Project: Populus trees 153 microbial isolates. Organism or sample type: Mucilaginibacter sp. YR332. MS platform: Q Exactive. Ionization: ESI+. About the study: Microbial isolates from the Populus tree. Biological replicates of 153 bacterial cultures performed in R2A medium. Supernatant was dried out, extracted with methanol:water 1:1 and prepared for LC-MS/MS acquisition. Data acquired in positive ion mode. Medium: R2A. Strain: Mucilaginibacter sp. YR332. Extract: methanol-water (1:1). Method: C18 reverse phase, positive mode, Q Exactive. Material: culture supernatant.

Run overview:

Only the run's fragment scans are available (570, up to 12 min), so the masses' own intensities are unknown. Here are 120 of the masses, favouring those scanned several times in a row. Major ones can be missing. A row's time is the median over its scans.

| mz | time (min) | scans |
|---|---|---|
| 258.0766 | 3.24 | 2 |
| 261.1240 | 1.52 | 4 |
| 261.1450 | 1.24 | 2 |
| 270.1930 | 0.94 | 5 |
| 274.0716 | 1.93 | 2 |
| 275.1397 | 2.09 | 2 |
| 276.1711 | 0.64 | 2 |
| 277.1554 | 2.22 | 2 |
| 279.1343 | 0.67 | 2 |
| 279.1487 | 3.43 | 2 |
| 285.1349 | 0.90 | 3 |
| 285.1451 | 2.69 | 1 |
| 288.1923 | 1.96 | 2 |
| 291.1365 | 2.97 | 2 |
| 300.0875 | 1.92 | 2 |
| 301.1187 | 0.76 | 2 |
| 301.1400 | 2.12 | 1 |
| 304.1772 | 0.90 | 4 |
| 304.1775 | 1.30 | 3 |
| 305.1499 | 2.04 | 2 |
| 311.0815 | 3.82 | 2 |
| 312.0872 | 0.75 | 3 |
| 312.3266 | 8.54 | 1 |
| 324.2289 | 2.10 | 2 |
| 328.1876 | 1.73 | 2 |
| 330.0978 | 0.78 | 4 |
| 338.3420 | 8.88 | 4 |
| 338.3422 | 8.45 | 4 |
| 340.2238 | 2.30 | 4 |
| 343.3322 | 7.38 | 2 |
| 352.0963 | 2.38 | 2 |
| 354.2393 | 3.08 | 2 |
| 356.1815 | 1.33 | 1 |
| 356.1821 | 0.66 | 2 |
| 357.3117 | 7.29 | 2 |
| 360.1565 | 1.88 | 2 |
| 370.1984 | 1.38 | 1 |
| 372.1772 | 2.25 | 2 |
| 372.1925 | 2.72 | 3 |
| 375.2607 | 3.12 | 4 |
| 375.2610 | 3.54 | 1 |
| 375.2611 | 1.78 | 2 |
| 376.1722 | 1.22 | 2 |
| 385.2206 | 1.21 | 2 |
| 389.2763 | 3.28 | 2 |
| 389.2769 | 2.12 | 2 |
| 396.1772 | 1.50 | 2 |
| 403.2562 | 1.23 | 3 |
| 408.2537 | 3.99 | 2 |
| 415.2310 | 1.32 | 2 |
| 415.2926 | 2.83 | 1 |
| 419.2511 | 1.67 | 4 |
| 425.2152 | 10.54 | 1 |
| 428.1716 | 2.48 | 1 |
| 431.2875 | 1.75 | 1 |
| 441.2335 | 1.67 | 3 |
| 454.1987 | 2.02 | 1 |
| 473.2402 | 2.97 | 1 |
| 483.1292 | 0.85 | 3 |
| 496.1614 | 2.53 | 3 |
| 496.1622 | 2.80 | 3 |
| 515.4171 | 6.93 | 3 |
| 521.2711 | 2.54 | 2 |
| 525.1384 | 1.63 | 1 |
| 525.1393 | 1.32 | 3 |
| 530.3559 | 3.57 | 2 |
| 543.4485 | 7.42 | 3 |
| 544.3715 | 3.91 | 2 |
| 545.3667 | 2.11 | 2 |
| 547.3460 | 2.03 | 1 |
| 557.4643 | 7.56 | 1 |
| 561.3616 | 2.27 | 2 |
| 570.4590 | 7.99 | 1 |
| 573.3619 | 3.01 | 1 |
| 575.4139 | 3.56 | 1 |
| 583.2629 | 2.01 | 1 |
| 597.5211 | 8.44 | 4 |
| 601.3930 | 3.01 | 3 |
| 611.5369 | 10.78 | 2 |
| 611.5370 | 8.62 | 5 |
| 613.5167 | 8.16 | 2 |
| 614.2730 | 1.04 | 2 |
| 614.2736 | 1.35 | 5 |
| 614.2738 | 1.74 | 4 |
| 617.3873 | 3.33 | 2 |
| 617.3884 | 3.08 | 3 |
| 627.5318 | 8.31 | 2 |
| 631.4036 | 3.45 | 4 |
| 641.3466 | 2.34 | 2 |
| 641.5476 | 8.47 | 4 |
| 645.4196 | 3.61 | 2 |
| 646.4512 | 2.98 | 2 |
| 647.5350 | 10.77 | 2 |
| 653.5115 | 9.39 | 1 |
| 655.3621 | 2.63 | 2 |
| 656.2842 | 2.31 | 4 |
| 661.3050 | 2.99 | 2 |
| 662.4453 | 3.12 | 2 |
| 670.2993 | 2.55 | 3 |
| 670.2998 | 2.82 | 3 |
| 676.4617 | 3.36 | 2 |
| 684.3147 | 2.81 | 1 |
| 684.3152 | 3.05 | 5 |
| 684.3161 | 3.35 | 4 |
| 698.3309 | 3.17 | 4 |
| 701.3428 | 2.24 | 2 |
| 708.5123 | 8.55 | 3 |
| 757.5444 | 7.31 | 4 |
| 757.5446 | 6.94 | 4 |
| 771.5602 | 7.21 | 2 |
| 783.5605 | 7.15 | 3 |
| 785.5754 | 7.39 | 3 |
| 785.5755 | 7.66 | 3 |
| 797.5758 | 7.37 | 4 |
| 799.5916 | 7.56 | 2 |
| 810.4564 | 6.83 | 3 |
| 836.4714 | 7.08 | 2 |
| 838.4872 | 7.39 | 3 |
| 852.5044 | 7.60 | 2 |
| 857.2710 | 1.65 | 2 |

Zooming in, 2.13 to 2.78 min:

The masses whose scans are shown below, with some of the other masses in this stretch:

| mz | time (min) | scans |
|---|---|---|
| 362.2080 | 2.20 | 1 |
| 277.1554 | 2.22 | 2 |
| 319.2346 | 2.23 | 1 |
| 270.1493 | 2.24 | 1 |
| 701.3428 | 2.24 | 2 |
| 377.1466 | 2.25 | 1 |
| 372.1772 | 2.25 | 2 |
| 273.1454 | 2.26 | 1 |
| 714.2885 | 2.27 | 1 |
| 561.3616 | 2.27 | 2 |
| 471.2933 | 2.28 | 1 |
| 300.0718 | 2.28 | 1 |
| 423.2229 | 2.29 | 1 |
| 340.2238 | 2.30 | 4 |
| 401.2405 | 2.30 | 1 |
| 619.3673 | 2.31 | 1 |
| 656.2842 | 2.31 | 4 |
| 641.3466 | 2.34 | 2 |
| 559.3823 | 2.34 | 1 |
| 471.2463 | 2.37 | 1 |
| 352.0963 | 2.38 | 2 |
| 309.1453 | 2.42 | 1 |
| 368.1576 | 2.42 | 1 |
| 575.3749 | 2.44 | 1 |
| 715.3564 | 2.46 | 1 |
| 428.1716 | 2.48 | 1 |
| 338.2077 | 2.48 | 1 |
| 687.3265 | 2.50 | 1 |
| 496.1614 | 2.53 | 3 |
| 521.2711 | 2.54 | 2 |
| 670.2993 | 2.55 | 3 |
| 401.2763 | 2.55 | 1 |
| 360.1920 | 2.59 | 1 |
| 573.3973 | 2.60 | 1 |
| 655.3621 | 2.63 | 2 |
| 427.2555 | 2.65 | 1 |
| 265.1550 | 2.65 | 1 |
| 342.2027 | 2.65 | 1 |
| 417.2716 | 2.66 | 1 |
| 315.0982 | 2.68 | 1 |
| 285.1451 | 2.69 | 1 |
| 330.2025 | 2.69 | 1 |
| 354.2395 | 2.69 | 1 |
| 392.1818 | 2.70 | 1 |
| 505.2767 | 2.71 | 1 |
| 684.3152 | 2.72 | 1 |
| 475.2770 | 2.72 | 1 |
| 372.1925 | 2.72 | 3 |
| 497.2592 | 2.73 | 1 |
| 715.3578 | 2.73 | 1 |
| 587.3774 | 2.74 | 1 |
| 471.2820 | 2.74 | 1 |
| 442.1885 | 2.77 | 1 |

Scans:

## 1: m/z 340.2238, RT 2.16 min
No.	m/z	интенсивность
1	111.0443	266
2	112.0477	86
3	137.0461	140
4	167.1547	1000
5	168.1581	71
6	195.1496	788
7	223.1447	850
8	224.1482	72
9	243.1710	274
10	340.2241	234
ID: Ion formula probably C17H30N3O4+. Confidence 0.78.
Fragment ions: 111.0443: C6H7O2+; 167.1547: C10H19N2+ (C7H11NO4 lost); 195.1496: C11H19N2O+ (C6H11NO3 lost); 223.1447: C12H19N2O2+ (C5H11NO2 lost); 243.1710: C12H23N2O3+ (C5H7NO lost); 340.2241: C17H30N3O4+ precursor

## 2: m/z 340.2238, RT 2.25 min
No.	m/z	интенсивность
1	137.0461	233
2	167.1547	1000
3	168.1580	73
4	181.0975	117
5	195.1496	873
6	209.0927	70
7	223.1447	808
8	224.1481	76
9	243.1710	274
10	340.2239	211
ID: Ion formula probably C17H30N3O4+. Confidence 0.78.
Fragment ions: 167.1547: C10H19N2+ (C7H11NO4 lost); 181.0975: C9H13N2O2+ (C8H17NO2 lost); 195.1496: C11H19N2O+ (C6H11NO3 lost); 209.0927: C10H13N2O3+ (C7H17NO lost); 223.1447: C12H19N2O2+ (C5H11NO2 lost); 243.1710: C12H23N2O3+ (C5H7NO lost); 340.2239: C17H30N3O4+ precursor

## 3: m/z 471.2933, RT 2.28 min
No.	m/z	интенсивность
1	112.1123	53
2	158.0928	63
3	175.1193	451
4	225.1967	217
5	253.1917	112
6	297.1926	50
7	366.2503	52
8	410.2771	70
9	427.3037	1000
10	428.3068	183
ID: Neutral losses: CO2 to 427.3037. By mass alone: 158.0928 C6H12N3O2+, 112.1123 C7H14N+. Candidate ion formulas, none certain: C21H39N6O6+, score 0.11.

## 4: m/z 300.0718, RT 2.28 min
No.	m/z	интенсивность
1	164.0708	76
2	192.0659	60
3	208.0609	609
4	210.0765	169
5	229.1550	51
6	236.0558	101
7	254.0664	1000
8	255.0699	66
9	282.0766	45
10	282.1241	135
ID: Ion C12H14NO8+, likely [M+H]+ of C12H13NO8; structure open. Confidence 0.85. Class: Carboxylic acids and derivatives.
Fragment ions: 164.0708: C9H10NO2+ (C3H4O6 lost); 192.0659: C10H10NO3+ (C2H4O5 lost); 208.0609: C10H10NO4+ (C2H4O4 lost); 210.0765: C10H12NO4+ (C2H2O4 lost); 236.0558: C11H10NO5+ (CH2O2 + H2O lost); 254.0664: C11H12NO6+ (CH2O2 lost)
Possible structures for C12H13NO8 [M+H]+ (probability): 0.38 2-(4,5-dimethoxy-2-nitrophenyl)butanedioic acid, COc1cc(C(CC(=O)O)C(=O)O)c([N+](=O)[O-])cc1OC; 0.62 something else

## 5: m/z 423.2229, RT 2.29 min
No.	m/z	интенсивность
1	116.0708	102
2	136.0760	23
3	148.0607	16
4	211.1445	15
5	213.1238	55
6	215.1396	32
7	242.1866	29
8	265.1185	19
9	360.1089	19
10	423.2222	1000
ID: Likely Bisucaberin, O=C1CCC(=O)N(O)CCCCCNC(=O)CCC(=O)N(O)CCCCCN1 (C18H32N4O6, [M+Na]+). Confidence 0.77. Class: Macrolactams. This ion alone may not settle the call.
Fragment ions: 116.0708: C5H10NO2+; 136.0760: C8H10NO+; 148.0607: C5H10NO4+; 211.1445: C11H19N2O2+; 213.1238: C10H17N2O3+; 215.1396: C10H19N2O3+; 242.1866: C12H24N3O2+ (C6H8NNaO4 lost); 265.1185: C13H17N2O4+; 423.2222: C18H32N4NaO6+ precursor

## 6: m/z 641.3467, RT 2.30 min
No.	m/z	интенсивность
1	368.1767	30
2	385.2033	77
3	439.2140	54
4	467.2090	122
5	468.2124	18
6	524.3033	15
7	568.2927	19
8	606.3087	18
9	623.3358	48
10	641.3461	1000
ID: Likely Desferrioxamine G1, NCCCCCN(O)C(=O)CCC(O)=NCCCCCN(O)C(=O)CCC(O)=NCCCCCN(O)C(=O)CCC(=O)O or a close isomer (C27H50N6O10, [M+Na]+). Confidence 0.72. Class: Fatty Acyls. This ion alone may not settle the call.
Fragment ions: 385.2033: C12H29N6O8+; 623.3358: C27H48N6NaO9+ (H2O lost); 641.3461: C27H50N6NaO10+ precursor

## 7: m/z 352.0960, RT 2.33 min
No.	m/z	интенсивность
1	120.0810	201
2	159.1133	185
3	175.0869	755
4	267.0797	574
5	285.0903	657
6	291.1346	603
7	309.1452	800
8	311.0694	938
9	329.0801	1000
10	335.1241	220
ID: By mass alone: 120.0810 C8H10N+.

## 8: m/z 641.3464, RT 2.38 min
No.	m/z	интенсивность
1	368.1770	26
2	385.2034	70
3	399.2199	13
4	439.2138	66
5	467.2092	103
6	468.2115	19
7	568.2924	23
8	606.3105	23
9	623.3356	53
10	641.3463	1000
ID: Neutral losses: H2O to 623.3356, H2O + NH3 to 606.3105.

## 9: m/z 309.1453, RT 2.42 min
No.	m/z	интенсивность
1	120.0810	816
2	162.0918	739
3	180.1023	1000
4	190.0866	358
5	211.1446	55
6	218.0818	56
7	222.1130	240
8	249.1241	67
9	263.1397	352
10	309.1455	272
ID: Ion C15H21N2O5+, likely [M+H]+ of C15H20N2O5; structure open. Confidence 0.94. Class: Carboxylic acids and derivatives.
Fragment ions: 120.0810: C8H10N+ (C7H11NO5 lost); 162.0918: C10H12NO+ (C5H9NO4 lost); 180.1023: C10H14NO2+ (C5H7NO3 lost); 190.0866: C11H12NO2+ (C4H9NO3 lost); 211.1446: C11H19N2O2+ (C4H2O3 lost); 218.0818: C12H12NO3+ (C3H9NO2 lost); 222.1130: C12H16NO3+ (C3H5NO2 lost); 249.1241: C13H17N2O3+ (C2H4O2 lost); 263.1397: C14H19N2O3+ (CH2O2 lost); 309.1455: C15H21N2O5+ precursor

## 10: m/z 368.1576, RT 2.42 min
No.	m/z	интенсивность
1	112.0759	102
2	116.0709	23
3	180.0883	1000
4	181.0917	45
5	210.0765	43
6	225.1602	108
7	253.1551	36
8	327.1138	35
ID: Ion formula probably C15H22N5O6+. A better scan would help confirm this. Confidence 0.54.
Fragment ions: 112.0759: C6H10NO+; 180.0883: C7H10N5O+ (C8H12O5 lost); 210.0765: C10H12NO4+ (C5H10N4O2 lost); 225.1602: C12H21N2O2+ (C3HN3O4 lost)

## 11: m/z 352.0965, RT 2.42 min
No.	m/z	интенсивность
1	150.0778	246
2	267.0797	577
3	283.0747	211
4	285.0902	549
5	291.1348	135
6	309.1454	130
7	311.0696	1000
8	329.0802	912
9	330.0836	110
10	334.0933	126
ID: By mass alone: 150.0778 C6H8N5+.

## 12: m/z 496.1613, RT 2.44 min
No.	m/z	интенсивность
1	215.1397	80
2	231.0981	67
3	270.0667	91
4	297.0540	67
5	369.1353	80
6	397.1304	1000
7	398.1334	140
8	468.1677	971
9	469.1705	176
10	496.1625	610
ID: Neutral losses: CO to 468.1677.

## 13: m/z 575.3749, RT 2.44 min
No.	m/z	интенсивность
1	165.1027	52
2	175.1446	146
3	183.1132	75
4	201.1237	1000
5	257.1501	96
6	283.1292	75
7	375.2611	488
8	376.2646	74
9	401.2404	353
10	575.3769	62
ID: Ion C26H51N6O8+, likely [M+H]+ of C26H50N6O8; structure open. Confidence 0.99. Class: Fatty Acyls.
Fragment ions: 165.1027: C9H13N2O+; 175.1446: C8H19N2O2+; 183.1132: C9H15N2O2+; 201.1237: C9H17N2O3+; 257.1501: C12H21N2O4+; 283.1292: C13H19N2O5+; 375.2611: C17H35N4O5+; 401.2404: C18H33N4O6+ (C8H18N2O2 lost); 575.3769: C26H51N6O8+ precursor
Possible structures for C26H50N6O8 [M+H]+ (probability): 0.45 CCC(=O)N(O)CCCCCNC(=O)CCC(=O)N(O)CCCCCNC(=O)CCC(=O)N(O)CCCCCN; 0.05 CC(=O)N(O)CCCCCCNC(=O)CCC(=O)N(O)CCCCCNC(=O)CCC(=O)N(O)CCCCCN (in silico); 0.50 something else

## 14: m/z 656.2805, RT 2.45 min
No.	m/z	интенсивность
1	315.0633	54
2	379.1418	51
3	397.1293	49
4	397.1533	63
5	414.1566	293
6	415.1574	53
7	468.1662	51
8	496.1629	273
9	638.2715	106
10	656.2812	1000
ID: C32H37F3N7O5+ fits the precursor's mass; [M+H]+ of C32H36F3N7O5. Structure not assigned.
Fragment ions: 397.1293: C23H17N4O3+; 397.1533: C23H20F3N2O+; 496.1629: C30H21F3N3O+; 638.2715: C32H35F3N7O4+ (H2O lost); 656.2812: C32H37F3N7O5+ precursor

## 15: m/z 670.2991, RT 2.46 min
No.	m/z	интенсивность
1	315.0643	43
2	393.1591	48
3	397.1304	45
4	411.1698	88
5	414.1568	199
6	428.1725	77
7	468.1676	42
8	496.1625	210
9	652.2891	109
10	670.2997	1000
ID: Neutral losses: H2O to 652.2891.

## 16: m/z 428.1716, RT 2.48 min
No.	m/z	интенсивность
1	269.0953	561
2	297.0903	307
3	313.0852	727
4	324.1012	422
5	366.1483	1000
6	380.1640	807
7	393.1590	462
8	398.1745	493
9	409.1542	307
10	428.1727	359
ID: No confident match or formula.

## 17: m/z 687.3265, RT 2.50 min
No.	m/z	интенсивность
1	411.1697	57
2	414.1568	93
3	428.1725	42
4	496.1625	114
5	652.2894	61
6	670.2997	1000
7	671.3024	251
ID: Neutral losses: NH3 to 670.2997. Candidate ion formulas, none certain: C39H47N2O9+, score 0.22; C37H48N2NaO9+, score 0.16.

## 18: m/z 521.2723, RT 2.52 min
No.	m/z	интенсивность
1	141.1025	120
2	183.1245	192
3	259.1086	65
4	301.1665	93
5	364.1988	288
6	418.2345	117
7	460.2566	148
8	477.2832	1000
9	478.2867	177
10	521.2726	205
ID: Ion formula probably C24H37N6O7+. Confidence 0.60.
Fragment ions: 141.1025: C7H13N2O+; 183.1245: C8H15N4O+; 259.1086: C14H15N2O3+; 301.1665: C16H21N4O2+; 364.1988: C17H26N5O4+ (C7H11NO3 lost); 418.2345: C22H32N3O5+ (C2H5N3O2 lost); 460.2566: C23H34N5O5+ (CH3NO2 lost); 477.2832: C23H37N6O5+ (CO2 lost); 521.2726: C24H37N6O7+ precursor

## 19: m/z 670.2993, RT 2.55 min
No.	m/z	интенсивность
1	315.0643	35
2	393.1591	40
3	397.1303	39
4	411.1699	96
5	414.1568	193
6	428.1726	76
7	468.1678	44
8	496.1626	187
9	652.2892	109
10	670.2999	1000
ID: Neutral losses: H2O to 652.2892.

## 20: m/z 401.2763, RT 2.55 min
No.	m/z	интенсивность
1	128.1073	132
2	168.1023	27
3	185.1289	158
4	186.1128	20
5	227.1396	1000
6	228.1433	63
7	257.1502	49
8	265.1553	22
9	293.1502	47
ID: Ion formula probably C19H37N4O5+. A better scan would help confirm this. Confidence 0.74.
Fragment ions: 128.1073: C7H14NO+; 185.1289: C9H17N2O2+; 227.1396: C11H19N2O3+ (C8H18N2O2 lost); 257.1502: C12H21N2O4+ (C7H16N2O lost)

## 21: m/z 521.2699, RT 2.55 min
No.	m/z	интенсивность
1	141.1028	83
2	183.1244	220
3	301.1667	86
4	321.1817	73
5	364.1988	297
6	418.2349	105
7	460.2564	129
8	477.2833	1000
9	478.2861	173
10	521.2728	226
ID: Ion formula probably C24H37N6O7+. Confidence 0.60.
Fragment ions: 141.1028: C7H13N2O+; 183.1244: C8H15N4O+; 301.1667: C16H21N4O2+; 321.1817: C17H25N2O4+; 364.1988: C17H26N5O4+ (C7H11NO3 lost); 418.2349: C22H32N3O5+ (C2H5N3O2 lost); 460.2564: C23H34N5O5+ (CH3NO2 lost); 477.2833: C23H37N6O5+ (CO2 lost); 521.2728: C24H37N6O7+ precursor

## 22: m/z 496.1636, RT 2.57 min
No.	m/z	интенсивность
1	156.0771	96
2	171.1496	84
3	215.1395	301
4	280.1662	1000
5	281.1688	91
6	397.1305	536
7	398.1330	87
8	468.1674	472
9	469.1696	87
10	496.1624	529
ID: By mass alone: 171.1496 C9H19N2O+, 156.0771 C6H10N3O2+.

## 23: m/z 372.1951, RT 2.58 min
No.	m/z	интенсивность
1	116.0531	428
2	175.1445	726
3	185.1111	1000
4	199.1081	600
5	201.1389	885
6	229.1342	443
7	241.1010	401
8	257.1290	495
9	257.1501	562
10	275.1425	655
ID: Ion C17H30N3O4S+, likely [M+H]+ of C17H29N3O4S; structure open. A better scan would help confirm this. Confidence 0.76.
Fragment ions: 116.0531: C5H10NS+; 175.1445: C8H19N2O2+ (C9H11NO2S lost); 185.1111: C9H17N2S+ (C8H13NO4 lost); 199.1081: C9H15N2O3+ (C8H15NOS lost); 201.1389: C13H17N2+; 229.1342: C14H17N2O+; 241.1010: C11H17N2O2S+ (C6H13NO2 lost); 257.1290: C15H17N2O2+; 257.1501: C12H21N2O4+ (C5H9NS lost); 275.1425: C12H23N2O3S+ (C5H7NO lost)

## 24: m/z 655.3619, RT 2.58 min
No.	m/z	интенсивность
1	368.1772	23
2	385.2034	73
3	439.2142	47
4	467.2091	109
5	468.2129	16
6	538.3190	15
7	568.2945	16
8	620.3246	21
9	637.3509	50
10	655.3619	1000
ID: Ion formula probably C28H52N6NaO10+. This ion alone may not settle the call. Confidence 0.63.
Fragment ions: 368.1772: C12H26N5O8+; 385.2034: C12H29N6O8+; 568.2945: C24H43N5NaO9+ (C4H9NO lost); 655.3619: C28H52N6NaO10+ precursor

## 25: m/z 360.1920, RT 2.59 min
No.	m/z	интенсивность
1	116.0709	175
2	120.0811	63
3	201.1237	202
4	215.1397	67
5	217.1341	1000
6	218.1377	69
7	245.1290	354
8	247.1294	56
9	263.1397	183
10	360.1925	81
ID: Tentatively Pro-Phe-Pro, O=C(NC(Cc1ccccc1)C(=O)N1CCCC1C(=O)O)C1CCCN1 or a related isomer (C19H25N3O4, [M+H]+). Confidence 0.69. Class: Polypeptides.
Fragment ions: 116.0709: C5H10NO2+; 120.0811: C8H10N+; 201.1237: C9H17N2O3+ (C10H9NO lost); 215.1397: C10H19N2O3+ (C9H7NO lost); 217.1341: C13H17N2O+ (C6H9NO3 lost); 245.1290: C14H17N2O2+ (C5H9NO2 lost); 263.1397: C14H19N2O3+ (C5H7NO lost); 360.1925: C19H26N3O4+ precursor

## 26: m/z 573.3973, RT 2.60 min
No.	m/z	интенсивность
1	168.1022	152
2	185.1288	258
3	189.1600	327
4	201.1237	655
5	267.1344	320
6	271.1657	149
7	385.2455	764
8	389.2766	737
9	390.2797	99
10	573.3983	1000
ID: No confident match or formula.

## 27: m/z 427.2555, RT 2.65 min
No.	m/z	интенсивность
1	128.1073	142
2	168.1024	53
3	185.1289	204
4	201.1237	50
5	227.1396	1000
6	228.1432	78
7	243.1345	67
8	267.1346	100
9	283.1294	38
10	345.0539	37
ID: Ion formula probably C20H35N4O6+. Confidence 0.69.
Fragment ions: 128.1073: C7H14NO+; 168.1024: C9H14NO2+; 185.1289: C9H17N2O2+; 201.1237: C9H17N2O3+; 227.1396: C11H19N2O3+; 243.1345: C11H19N2O4+ (C9H16N2O2 lost); 267.1346: C13H19N2O4+ (C7H16N2O2 lost)

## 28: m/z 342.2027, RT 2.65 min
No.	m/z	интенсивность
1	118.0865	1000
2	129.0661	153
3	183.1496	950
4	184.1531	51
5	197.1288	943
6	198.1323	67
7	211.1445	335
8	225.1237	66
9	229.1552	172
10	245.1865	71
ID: Ion formula probably C16H28N3O5+. A better scan would help confirm this. Confidence 0.83.
Fragment ions: 118.0865: C5H12NO2+; 129.0661: C5H9N2O2+; 183.1496: C10H19N2O+ (C6H9NO4 lost); 197.1288: C10H17N2O2+ (C6H11NO3 lost); 211.1445: C11H19N2O2+ (C5H9NO3 lost); 225.1237: C11H17N2O3+ (C5H11NO2 lost); 229.1552: C11H21N2O3+ (C5H7NO2 lost); 245.1865: C12H25N2O3+ (C4H3NO2 lost)

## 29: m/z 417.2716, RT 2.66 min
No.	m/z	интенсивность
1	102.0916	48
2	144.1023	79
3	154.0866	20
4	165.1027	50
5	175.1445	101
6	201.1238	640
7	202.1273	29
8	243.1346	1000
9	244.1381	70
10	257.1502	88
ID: Ion C19H37N4O6+, likely [M+H]+ of C19H36N4O6; structure open. Confidence 0.92. Class: Fatty Acyls.
Fragment ions: 102.0916: C5H12NO+; 144.1023: C7H14NO2+; 165.1027: C9H13N2O+; 175.1445: C8H19N2O2+; 201.1238: C9H17N2O3+; 243.1346: C11H19N2O4+ (C8H18N2O2 lost); 257.1502: C12H21N2O4+ (C7H16N2O2 lost)
Possible structures for C19H36N4O6 [M+H]+ (probability): 0.09 CCC(=O)NCCCCCN(O)C(=O)CCC(=O)NCCCCCN(O)C(C)=O (in silico); 0.05 CCC(=O)N(O)CCCCCNC(=O)CCC(=O)N(O)CCCCCNC(C)=O (in silico); 0.86 something else

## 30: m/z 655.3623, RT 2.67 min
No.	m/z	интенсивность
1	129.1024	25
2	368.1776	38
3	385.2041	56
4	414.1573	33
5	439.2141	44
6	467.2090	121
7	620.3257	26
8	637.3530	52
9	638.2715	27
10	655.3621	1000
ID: Ion formula probably C28H52N6NaO10+. This ion alone may not settle the call. Confidence 0.72.
Fragment ions: 129.1024: C6H13N2O+; 368.1776: C12H26N5O8+; 385.2041: C12H29N6O8+; 637.3530: C28H50N6NaO9+ (H2O lost); 655.3621: C28H52N6NaO10+ precursor

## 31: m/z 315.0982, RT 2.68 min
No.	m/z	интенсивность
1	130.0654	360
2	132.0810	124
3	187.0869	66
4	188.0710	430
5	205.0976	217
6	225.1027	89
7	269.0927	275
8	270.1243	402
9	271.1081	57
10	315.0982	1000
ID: Ion C16H15N2O5+, likely [M+H]+ of C16H14N2O5; structure open. Confidence 0.75.
Fragment ions: 130.0654: C9H8N+ (C7H7NO5 lost); 132.0810: C9H10N+ (C7H5NO5 lost); 187.0869: C11H11N2O+ (C5H4O4 lost); 188.0710: C11H10NO2+ (C5H5NO3 lost); 225.1027: C14H13N2O+ (C2H2O4 lost); 269.0927: C15H13N2O3+ (CH2O2 lost); 271.1081: C15H15N2O3+ (CO2 lost); 315.0982: C16H15N2O5+ precursor

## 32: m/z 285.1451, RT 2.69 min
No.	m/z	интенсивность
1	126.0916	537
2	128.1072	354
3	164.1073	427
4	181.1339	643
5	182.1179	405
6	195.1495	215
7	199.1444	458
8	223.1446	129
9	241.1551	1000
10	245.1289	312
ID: The ion is C13H21N2O5+. Confidence 0.93.
Fragment ions: 126.0916: C7H12NO+ (C6H9NO4 lost); 128.1072: C7H14NO+ (C6H7NO4 lost); 164.1073: C10H14NO+ (C3H7NO4 lost); 181.1339: C10H17N2O+ (C3H4O4 lost); 182.1179: C10H16NO2+ (C3H5NO3 lost); 195.1495: C11H19N2O+ (C2H2O4 lost); 199.1444: C10H19N2O2+ (C3H2O3 lost); 223.1446: C12H19N2O2+ (CH2O3 lost); 241.1551: C12H21N2O3+ (CO2 lost)

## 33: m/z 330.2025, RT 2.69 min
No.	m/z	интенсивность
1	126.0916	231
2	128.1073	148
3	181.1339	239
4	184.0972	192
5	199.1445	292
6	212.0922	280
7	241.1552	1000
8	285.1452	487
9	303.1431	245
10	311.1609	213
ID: Ion formula probably C15H28N3O5+. Confidence 0.65.
Fragment ions: 126.0916: C7H12NO+; 128.1073: C7H14NO+; 181.1339: C10H17N2O+ (C5H11NO4 lost); 184.0972: C9H14NO3+ (C6H14N2O2 lost); 199.1445: C10H19N2O2+ (C5H9NO3 lost); 212.0922: C10H14NO4+ (C5H14N2O lost); 241.1552: C12H21N2O3+ (C3H7NO2 lost); 285.1452: C13H21N2O5+ (C2H7N lost)

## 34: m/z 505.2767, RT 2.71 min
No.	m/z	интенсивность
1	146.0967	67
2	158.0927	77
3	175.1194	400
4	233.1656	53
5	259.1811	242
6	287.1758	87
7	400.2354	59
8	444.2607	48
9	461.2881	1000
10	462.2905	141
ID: Ion C24H37N6O6+, likely [M+H]+ of C24H36N6O6; structure open. Confidence 0.87.
Fragment ions: 146.0967: C10H12N+; 158.0927: C6H12N3O2+; 175.1194: C6H15N4O2+; 233.1656: C14H21N2O+; 259.1811: C16H23N2O+; 287.1758: C17H23N2O2+; 400.2354: C21H30N5O3+ (C3H7NO3 lost); 444.2607: C23H34N5O4+ (CH3NO2 lost); 461.2881: C23H37N6O4+ (CO2 lost)

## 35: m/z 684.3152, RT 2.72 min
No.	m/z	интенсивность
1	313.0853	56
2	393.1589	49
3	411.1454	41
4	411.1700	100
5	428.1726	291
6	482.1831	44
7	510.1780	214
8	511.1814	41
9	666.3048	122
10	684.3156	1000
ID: Neutral losses: H2O to 666.3048. Candidate ion formulas, none certain: C32H50N3O11S+, score 0.13.

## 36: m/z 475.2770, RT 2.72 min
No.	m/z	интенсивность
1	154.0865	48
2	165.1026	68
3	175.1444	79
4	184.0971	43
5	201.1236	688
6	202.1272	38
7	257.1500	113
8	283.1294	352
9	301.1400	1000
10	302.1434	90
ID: Ion C21H39N4O8+, likely [M+H]+ of C21H38N4O8; structure open. Confidence 0.98. Class: Fatty Acyls.
Fragment ions: 154.0865: C8H12NO2+; 165.1026: C9H13N2O+; 175.1444: C8H19N2O2+; 184.0971: C9H14NO3+; 201.1236: C9H17N2O3+; 257.1500: C12H21N2O4+; 283.1294: C13H19N2O5+ (C8H20N2O3 lost); 301.1400: C13H21N2O6+ (C8H18N2O2 lost)

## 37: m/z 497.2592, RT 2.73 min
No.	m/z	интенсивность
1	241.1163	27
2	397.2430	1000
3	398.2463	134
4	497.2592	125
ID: Comes out with scan 36, and together they fit one molecule, C21H38N4O8, as [M+H]+ there and [M+Na]+ here. That would make the ion C21H38N4NaO8+.
Fragment ions: 397.2430: C17H34N4NaO5+ (C4H4O3 lost); 497.2592: C21H38N4NaO8+ precursor
Possible structures for C21H38N4O8 [M+Na]+ (probability): 0.35 Amastatin, CC(C)CC(N)C(O)C(=O)NC(C(=O)NC(C(=O)NC(CC(=O)O)C(=O)O)C(C)C)C(C)C; 0.65 something else

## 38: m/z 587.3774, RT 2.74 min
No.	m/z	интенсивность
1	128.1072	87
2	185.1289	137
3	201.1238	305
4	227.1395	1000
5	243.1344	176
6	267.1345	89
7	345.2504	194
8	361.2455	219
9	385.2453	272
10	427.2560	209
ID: [M+H]+ of C27H50N6O8; best candidate, uncertain: CC(=O)NCCCCCNC(=O)CCC(=O)N(O)CCCCCNC(=O)CCC(=O)N(O)CCCCCNC(C)=O. Confidence 0.57. Class: Fatty Acyls.
Fragment ions: 128.1072: C7H14NO+; 185.1289: C9H17N2O2+; 201.1238: C9H17N2O3+; 227.1395: C11H19N2O3+; 243.1344: C11H19N2O4+; 345.2504: C16H33N4O4+; 361.2455: C16H33N4O5+; 385.2453: C18H33N4O5+; 427.2560: C20H35N4O6+ (C7H16N2O2 lost)
Possible structures for C27H50N6O8 [M+H]+ (probability): 0.57 CC(=O)NCCCCCNC(=O)CCC(=O)N(O)CCCCCNC(=O)CCC(=O)N(O)CCCCCNC(C)=O; 0.12 CC(=O)NCCCCCNC(=O)CCC(=O)NCCCCCN(O)C(=O)CCC(=O)NCCCCCN(O)C(C)=O; 0.31 something else

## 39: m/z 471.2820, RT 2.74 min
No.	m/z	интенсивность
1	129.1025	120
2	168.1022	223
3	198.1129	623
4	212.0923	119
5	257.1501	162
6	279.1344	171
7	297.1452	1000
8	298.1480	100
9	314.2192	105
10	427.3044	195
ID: Ion formula probably C22H39N4O7+. Confidence 0.65.
Fragment ions: 129.1025: C6H13N2O+; 168.1022: C9H14NO2+; 198.1129: C10H16NO3+; 212.0923: C10H14NO4+; 257.1501: C12H21N2O4+; 279.1344: C14H19N2O4+ (C8H20N2O3 lost); 297.1452: C14H21N2O5+ (C8H18N2O2 lost)

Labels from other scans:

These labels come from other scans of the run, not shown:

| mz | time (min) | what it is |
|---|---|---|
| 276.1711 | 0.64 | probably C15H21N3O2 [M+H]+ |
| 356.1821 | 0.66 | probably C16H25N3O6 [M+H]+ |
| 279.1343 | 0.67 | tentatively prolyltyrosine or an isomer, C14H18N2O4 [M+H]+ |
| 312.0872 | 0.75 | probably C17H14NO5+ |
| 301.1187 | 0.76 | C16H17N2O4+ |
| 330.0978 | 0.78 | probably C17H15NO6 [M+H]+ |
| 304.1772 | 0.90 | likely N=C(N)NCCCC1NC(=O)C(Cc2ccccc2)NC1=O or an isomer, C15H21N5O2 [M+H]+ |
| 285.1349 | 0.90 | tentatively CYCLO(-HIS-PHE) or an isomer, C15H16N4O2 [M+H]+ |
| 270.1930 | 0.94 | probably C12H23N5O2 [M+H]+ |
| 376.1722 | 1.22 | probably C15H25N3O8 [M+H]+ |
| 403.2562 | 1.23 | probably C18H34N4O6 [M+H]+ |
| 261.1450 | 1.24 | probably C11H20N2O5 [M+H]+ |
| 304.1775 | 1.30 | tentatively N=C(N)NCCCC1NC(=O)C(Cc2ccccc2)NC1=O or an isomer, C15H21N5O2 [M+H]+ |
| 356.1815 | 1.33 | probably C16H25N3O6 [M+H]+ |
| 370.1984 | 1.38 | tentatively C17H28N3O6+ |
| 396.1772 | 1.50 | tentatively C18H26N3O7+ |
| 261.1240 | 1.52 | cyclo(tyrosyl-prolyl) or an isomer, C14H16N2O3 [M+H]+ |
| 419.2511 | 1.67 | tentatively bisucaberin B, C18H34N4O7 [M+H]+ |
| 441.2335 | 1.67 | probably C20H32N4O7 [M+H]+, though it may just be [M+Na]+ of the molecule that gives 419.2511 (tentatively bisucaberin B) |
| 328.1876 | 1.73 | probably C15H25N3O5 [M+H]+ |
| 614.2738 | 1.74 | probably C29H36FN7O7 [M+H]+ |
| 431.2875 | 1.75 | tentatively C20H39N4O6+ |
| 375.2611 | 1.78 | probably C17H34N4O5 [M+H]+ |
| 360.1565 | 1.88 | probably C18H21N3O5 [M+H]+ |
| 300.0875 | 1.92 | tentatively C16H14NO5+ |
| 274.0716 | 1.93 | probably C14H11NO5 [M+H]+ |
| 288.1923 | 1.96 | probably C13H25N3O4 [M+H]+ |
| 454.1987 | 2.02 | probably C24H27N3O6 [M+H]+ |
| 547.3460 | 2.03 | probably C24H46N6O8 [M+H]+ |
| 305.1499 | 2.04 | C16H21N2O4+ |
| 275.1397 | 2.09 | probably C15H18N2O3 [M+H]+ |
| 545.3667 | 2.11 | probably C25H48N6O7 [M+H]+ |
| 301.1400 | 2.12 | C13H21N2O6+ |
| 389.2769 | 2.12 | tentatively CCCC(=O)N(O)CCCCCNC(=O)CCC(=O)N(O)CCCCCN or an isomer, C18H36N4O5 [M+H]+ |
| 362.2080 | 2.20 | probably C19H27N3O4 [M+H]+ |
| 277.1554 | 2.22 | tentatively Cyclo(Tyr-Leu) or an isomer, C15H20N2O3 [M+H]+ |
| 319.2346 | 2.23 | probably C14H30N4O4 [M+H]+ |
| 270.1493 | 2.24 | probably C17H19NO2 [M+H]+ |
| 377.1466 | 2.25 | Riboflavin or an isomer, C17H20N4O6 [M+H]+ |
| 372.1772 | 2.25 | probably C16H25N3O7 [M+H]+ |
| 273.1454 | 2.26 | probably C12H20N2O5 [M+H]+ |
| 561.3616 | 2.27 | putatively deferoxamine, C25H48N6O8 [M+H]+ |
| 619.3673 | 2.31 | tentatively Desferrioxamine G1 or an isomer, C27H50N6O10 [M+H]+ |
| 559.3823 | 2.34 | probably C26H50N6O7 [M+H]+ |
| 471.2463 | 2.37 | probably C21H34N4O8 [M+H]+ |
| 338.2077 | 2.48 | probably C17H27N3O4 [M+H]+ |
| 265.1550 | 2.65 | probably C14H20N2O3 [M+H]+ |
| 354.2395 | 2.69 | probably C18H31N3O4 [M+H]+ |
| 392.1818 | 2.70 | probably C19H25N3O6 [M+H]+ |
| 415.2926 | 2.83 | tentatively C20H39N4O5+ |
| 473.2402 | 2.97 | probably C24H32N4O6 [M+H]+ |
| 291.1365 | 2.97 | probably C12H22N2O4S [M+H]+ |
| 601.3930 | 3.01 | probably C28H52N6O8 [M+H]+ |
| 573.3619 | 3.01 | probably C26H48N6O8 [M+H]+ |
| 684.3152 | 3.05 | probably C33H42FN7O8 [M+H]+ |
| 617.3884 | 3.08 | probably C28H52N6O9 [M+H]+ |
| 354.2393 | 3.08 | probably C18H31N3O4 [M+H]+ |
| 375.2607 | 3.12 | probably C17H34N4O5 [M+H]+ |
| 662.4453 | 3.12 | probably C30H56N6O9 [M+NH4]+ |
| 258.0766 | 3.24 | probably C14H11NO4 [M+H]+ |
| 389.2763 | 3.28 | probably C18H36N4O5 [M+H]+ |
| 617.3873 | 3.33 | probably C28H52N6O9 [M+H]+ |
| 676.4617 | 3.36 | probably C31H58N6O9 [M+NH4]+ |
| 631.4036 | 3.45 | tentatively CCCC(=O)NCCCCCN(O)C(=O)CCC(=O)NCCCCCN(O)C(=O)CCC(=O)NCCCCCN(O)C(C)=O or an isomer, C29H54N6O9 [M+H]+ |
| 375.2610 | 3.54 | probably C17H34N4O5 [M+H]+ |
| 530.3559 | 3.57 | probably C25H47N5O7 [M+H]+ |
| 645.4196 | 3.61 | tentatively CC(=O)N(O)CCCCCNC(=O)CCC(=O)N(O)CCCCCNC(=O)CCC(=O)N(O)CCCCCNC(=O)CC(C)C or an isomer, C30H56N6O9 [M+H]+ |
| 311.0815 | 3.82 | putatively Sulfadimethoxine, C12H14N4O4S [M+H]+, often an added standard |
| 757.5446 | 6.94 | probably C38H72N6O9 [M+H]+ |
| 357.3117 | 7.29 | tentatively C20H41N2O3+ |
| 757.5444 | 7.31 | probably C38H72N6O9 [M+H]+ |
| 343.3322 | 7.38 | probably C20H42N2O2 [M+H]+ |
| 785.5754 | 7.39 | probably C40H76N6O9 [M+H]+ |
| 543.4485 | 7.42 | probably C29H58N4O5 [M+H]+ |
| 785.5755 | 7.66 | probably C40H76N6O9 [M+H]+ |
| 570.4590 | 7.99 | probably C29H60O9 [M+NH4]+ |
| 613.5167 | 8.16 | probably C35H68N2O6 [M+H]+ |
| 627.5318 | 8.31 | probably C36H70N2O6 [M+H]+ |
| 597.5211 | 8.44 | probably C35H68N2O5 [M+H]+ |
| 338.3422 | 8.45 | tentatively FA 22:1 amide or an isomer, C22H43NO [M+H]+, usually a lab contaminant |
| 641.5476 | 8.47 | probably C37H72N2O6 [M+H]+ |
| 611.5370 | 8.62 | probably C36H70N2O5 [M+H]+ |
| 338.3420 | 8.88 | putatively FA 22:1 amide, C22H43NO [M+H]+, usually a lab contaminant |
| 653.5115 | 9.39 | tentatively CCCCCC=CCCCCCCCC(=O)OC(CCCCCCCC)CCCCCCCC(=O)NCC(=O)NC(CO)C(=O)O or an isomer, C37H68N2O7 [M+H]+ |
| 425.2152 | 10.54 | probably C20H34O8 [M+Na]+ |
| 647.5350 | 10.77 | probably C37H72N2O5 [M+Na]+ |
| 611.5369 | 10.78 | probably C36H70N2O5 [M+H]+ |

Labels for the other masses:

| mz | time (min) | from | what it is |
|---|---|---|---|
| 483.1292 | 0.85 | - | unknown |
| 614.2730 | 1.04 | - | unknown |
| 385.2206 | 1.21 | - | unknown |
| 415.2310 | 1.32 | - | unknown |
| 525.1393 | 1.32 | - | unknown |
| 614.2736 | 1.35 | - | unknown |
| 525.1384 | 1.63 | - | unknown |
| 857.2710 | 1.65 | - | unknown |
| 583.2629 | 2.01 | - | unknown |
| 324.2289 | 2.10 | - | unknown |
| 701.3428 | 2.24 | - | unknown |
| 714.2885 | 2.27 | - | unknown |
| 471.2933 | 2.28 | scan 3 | unknown |
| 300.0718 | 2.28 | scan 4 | probably C12H13NO8 [M+H]+ |
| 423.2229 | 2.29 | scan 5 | likely Bisucaberin, C18H32N4O6 [M+Na]+ |
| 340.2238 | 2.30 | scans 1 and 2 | tentatively C17H30N3O4+ |
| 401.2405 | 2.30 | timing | probably [M+H]+ of the molecule that gives 423.2229 (likely Bisucaberin) |
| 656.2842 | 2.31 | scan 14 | probably C32H36F3N7O5 [M+H]+ |
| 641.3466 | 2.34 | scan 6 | likely Desferrioxamine G1 or an isomer, C27H50N6O10 [M+Na]+ |
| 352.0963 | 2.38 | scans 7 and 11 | unknown |
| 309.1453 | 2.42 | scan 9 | probably C15H20N2O5 [M+H]+ |
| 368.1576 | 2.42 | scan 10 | tentatively C15H22N5O6+ |
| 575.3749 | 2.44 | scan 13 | probably C26H50N6O8 [M+H]+ |
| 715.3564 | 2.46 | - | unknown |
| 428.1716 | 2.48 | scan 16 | unknown |
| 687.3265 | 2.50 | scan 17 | unknown |
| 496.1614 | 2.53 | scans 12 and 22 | unknown |
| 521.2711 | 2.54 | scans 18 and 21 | tentatively C24H37N6O7+ |
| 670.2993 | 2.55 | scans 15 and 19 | unknown |
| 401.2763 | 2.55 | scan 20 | tentatively C19H37N4O5+ |
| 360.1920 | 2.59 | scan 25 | tentatively Pro-Phe-Pro or an isomer, C19H25N3O4 [M+H]+ |
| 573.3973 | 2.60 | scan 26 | unknown |
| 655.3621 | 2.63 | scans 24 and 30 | tentatively C28H52N6NaO10+ |
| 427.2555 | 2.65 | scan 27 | tentatively C20H35N4O6+ |
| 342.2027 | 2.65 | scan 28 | tentatively C16H28N3O5+ |
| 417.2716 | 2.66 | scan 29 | probably C19H36N4O6 [M+H]+ |
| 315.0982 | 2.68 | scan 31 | probably C16H14N2O5 [M+H]+ |
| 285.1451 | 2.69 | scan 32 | C13H21N2O5+ |
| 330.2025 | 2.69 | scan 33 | tentatively C15H28N3O5+ |
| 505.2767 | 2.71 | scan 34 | probably C24H36N6O6 [M+H]+ |
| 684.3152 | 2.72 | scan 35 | unknown |
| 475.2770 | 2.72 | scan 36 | probably C21H38N4O8 [M+H]+ |
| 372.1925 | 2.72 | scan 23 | probably C17H29N3O4S [M+H]+ |
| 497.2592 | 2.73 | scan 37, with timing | probably [M+Na]+ of the molecule that gives 475.2770 (C21H38N4O8) |
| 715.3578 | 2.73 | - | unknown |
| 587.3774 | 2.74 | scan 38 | tentatively CC(=O)NCCCCCNC(=O)CCC(=O)N(O)CCCCCNC(=O)CCC(=O)N(O)CCCCCNC(C)=O, C27H50N6O8 [M+H]+ |
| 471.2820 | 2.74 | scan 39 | tentatively C22H39N4O7+ |
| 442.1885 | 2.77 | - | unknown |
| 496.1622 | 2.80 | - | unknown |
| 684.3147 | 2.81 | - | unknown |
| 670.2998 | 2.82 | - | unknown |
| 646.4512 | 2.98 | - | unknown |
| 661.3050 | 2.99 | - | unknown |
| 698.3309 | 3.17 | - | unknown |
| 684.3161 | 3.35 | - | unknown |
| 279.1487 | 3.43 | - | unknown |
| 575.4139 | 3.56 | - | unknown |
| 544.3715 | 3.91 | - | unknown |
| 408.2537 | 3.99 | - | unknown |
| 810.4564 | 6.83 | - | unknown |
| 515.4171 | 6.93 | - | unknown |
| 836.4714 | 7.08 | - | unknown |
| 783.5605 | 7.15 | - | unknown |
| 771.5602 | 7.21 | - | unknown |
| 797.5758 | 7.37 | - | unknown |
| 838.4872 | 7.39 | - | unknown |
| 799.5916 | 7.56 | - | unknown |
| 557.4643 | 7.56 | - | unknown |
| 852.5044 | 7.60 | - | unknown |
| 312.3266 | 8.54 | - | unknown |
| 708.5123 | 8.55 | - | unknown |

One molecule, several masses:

- At 2.29 min, 2 masses probably come from one molecule, likely Bisucaberin (C18H32N4O6): 423.2229 [M+Na]+ and 401.2405 [M+H]+.
- At 2.72 min, 2 masses probably come from one molecule, C21H38N4O8: 475.2770 [M+H]+ and 497.2592 [M+Na]+.